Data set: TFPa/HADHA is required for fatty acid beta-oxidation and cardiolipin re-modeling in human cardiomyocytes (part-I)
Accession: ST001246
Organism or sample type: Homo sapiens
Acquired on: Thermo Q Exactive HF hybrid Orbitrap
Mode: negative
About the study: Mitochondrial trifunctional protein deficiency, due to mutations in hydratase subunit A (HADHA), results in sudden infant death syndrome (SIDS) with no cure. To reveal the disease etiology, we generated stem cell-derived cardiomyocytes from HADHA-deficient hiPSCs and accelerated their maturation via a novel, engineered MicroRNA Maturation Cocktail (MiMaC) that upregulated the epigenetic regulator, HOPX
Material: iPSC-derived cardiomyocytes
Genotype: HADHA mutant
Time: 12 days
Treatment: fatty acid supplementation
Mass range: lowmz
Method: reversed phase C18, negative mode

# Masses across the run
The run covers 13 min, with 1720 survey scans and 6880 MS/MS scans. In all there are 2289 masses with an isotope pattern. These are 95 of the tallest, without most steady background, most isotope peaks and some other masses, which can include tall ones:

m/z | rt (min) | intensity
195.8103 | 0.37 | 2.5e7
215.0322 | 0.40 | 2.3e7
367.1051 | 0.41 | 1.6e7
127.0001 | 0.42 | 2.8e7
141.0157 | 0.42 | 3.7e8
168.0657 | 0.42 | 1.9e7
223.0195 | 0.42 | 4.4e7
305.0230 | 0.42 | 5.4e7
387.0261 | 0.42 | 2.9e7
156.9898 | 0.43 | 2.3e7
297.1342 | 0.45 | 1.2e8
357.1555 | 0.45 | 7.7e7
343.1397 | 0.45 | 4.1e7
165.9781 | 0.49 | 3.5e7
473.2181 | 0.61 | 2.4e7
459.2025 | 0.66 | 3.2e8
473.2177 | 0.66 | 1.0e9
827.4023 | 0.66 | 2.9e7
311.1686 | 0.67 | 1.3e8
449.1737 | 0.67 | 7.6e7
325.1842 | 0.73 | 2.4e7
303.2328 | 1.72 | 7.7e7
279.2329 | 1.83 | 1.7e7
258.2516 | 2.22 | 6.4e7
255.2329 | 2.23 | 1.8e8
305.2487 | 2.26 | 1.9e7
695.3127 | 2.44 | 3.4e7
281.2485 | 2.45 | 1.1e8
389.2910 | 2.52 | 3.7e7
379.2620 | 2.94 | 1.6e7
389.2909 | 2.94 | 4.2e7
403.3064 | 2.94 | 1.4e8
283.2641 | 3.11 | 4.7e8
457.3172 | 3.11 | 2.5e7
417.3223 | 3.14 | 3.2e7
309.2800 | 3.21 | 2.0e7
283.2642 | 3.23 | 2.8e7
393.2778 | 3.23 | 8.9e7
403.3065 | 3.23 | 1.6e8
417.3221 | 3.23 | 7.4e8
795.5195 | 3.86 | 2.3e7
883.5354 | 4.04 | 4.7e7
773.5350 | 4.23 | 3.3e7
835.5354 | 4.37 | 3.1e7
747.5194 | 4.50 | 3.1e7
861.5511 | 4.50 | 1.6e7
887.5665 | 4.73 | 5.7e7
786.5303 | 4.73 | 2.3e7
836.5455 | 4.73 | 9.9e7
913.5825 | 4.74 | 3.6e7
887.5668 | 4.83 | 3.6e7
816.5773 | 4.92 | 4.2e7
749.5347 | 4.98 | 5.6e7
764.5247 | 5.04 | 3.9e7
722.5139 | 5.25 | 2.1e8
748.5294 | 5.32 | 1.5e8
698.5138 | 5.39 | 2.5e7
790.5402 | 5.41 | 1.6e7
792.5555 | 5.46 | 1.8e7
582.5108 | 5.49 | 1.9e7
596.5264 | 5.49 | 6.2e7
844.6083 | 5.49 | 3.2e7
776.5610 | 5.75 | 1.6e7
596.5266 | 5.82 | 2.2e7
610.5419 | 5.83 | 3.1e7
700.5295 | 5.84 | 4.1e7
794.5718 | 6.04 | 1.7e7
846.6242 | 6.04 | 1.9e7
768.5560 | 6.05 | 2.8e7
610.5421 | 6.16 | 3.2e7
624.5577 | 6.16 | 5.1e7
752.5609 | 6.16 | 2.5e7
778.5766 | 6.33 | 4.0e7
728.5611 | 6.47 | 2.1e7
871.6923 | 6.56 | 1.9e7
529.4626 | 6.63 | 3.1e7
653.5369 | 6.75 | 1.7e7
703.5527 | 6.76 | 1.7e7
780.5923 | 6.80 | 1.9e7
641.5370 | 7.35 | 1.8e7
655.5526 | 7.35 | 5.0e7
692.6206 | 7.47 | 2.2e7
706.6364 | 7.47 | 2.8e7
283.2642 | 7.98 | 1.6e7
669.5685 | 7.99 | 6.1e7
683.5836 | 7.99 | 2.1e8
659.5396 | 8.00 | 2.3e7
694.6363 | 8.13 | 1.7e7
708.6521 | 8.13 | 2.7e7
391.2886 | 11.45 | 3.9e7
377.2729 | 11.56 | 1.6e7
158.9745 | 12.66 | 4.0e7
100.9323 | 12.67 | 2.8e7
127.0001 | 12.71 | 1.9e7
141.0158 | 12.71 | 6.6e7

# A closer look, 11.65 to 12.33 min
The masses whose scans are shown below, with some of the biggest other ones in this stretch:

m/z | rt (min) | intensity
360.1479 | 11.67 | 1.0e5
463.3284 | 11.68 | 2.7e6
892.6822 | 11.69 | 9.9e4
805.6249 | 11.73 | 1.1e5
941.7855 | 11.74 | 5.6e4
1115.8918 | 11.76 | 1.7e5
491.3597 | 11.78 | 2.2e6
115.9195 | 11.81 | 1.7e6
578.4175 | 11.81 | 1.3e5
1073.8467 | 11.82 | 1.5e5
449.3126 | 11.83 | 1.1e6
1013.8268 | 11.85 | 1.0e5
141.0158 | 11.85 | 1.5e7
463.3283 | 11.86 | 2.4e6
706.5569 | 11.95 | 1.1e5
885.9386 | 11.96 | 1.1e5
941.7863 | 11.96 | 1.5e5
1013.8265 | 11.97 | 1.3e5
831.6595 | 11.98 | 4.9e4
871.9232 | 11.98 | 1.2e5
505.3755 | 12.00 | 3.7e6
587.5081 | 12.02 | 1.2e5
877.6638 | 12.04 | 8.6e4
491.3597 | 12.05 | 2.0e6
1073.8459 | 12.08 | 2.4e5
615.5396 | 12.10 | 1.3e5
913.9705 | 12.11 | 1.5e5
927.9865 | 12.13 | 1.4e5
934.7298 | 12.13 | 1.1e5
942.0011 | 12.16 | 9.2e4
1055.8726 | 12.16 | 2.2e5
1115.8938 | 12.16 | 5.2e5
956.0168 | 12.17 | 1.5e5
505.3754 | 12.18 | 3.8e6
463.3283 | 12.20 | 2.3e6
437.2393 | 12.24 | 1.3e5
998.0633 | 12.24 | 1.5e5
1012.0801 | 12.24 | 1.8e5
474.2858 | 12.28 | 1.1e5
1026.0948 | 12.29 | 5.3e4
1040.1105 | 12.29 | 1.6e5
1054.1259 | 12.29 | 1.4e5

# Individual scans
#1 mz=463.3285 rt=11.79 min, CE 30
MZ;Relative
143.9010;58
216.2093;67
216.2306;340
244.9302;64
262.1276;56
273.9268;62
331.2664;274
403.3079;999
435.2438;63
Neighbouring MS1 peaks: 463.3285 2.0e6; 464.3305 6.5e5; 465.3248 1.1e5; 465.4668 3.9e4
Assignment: Tentative composition C24H47O8-.

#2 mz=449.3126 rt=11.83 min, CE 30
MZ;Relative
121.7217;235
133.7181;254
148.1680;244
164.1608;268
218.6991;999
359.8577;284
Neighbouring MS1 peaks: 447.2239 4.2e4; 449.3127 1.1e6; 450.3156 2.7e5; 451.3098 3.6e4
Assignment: Tentative composition C23H45O8-. A better scan would help confirm this. Much of the strong signal is not assigned to this ion.

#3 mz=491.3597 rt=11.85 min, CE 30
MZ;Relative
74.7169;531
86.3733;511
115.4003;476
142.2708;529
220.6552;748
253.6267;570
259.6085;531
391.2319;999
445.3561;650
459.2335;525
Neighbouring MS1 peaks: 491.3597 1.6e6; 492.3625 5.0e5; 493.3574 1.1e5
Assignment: Tentative composition C26H51O8-. Much of the strong signal is not assigned to this ion.

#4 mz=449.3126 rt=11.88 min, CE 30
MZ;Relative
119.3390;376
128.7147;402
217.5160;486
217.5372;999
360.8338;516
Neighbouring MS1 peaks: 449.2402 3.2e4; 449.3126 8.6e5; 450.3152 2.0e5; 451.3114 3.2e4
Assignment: Tentative composition C23H45O8-. A better scan would help confirm this. Much of the strong signal is not assigned to this ion.

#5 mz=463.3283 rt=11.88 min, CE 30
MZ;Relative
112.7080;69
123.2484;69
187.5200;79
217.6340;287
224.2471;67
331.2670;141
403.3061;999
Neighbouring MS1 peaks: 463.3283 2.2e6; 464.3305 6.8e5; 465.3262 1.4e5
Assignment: Composition C24H47O8-; not identified further. Confidence 0.92.
Assigned peaks:
403.3061 = C22H43O6- loss of C2H4O2

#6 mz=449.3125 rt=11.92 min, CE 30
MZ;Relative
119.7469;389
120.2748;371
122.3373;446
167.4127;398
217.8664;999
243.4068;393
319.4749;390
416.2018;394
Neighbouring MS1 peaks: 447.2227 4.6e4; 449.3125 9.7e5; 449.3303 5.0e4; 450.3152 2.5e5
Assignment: Tentative composition C23H45O8-. A better scan would help confirm this. Much of the strong signal is not assigned to this ion.

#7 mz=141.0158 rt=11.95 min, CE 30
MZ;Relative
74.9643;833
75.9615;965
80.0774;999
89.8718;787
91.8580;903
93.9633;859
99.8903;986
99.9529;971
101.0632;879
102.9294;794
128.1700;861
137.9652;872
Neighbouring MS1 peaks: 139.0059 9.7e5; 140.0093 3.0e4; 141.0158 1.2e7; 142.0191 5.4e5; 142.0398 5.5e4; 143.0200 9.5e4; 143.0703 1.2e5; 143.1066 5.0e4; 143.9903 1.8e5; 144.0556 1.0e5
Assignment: Reads as inorganic or metal-containing ion. Confidence 0.65.

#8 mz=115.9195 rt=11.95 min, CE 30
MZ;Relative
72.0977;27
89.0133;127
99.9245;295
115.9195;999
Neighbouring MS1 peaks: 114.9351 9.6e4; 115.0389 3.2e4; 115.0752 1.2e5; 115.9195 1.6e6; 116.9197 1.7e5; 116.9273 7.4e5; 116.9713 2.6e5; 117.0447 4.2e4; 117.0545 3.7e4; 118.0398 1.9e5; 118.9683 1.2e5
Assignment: Reads as inorganic or metal-containing ion. A better scan would help confirm this. Confidence 0.78.

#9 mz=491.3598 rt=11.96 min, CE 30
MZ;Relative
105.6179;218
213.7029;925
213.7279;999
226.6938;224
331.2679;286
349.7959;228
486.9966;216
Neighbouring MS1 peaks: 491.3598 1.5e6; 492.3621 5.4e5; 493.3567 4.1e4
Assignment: Tentative composition C26H51O8-. A better scan would help confirm this. Much of the strong signal is not assigned to this ion.

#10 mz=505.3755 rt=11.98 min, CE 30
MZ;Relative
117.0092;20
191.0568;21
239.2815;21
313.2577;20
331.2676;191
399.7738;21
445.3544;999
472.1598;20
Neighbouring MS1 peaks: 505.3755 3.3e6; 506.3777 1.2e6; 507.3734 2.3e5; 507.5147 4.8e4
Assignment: Composition C27H53O8-; not identified further. A better scan would help confirm this. Confidence 0.92.
Assigned peaks:
445.3544 = C25H49O6- loss of C2H4O2

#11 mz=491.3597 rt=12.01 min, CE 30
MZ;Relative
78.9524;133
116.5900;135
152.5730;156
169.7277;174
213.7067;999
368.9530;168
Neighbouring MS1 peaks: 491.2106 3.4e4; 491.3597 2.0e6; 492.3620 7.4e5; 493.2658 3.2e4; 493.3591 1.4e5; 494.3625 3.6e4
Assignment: Tentative composition C26H51O8-. A better scan would help confirm this. Much of the strong signal is not assigned to this ion.

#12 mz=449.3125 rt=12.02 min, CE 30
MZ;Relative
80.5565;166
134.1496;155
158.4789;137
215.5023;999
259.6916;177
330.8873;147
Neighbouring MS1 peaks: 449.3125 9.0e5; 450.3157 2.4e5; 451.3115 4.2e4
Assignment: Tentative composition C23H45O8-. A better scan would help confirm this. Much of the strong signal is not assigned to this ion.

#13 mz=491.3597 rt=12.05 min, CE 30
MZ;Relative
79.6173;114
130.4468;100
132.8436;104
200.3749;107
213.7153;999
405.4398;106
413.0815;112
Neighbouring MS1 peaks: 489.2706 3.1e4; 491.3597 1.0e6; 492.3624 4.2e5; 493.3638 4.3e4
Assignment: Tentative composition C26H51O8-. A better scan would help confirm this. Much of the strong signal is not assigned to this ion.

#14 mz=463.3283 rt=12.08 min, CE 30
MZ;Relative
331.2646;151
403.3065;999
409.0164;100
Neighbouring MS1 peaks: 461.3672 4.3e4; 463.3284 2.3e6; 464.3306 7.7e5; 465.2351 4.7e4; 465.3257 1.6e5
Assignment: Composition C24H47O8-; not identified further. Confidence 0.96.
Assigned peaks:
331.2646 = C22H35O2-
403.3065 = C22H43O6- loss of C2H4O2

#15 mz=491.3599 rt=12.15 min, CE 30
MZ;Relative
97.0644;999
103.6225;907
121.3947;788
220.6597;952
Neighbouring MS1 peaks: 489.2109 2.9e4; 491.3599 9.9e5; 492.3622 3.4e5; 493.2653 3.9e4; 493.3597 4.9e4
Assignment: Tentative composition C26H51O8-. A better scan would help confirm this. Much of the strong signal is not assigned to this ion.

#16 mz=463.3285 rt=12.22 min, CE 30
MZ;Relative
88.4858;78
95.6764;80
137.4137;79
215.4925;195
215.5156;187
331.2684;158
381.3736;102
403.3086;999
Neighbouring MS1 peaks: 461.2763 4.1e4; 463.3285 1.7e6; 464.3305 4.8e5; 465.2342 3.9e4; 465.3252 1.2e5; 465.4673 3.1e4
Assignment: Tentative composition C24H47O8-. A better scan would help confirm this.

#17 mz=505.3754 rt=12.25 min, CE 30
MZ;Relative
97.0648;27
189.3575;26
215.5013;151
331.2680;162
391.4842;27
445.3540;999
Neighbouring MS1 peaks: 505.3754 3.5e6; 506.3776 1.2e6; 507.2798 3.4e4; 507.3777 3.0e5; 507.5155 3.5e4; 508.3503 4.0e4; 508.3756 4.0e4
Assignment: Composition C27H53O8-; not identified further. A better scan would help confirm this. Confidence 0.91.
Assigned peaks:
445.3540 = C25H49O6- loss of C2H4O2

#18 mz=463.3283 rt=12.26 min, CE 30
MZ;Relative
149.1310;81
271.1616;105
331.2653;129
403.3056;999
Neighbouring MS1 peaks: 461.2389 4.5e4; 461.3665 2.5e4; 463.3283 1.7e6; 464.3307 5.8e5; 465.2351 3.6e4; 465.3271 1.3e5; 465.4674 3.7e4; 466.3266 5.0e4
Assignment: Composition C24H47O8-; not identified further. Confidence 0.94. Likely class: Fatty Acyls.
Assigned peaks:
403.3056 = C22H43O6- loss of C2H4O2

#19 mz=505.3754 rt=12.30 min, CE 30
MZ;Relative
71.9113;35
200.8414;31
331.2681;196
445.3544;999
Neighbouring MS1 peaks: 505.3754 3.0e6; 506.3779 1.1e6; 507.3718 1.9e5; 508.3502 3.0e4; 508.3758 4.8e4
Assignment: Composition C27H53O8-; not identified further. Confidence 0.93.
Assigned peaks:
445.3544 = C25H49O6- loss of C2H4O2

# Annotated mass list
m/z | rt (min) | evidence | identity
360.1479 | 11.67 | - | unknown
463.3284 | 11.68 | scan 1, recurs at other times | tentatively C24H47O8- (perhaps background, or a peak's tail)
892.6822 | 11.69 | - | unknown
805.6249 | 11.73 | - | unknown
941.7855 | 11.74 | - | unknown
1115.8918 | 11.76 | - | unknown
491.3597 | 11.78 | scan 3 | tentatively C26H51O8- (the spectrum may be mixed)
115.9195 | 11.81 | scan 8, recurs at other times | probably an inorganic or metal-containing ion (perhaps background, or a peak's tail)
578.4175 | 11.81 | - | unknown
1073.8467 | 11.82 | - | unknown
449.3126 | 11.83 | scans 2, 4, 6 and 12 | tentatively C23H45O8- (the spectrum may be mixed)
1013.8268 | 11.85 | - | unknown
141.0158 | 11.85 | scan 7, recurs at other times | probably an inorganic or metal-containing ion (perhaps background, or a peak's tail)
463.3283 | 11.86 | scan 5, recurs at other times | C24H47O8- (perhaps background, or a peak's tail)
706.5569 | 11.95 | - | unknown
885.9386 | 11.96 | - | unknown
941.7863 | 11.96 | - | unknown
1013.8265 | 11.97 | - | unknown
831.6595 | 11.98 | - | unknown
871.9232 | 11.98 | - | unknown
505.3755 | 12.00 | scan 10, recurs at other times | probably C27H53O8- (perhaps background, or a peak's tail)
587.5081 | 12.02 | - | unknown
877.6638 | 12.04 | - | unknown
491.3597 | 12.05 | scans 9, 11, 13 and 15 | tentatively C26H51O8- (the spectrum may be mixed)
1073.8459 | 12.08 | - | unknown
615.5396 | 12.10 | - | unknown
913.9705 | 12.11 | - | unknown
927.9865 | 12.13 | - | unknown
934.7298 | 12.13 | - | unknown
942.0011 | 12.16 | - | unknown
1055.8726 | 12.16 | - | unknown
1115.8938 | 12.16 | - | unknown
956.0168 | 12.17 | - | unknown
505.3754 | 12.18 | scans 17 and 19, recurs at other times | probably C27H53O8- (perhaps background, or a peak's tail)
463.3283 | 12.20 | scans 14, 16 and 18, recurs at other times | C24H47O8- (perhaps background, or a peak's tail)
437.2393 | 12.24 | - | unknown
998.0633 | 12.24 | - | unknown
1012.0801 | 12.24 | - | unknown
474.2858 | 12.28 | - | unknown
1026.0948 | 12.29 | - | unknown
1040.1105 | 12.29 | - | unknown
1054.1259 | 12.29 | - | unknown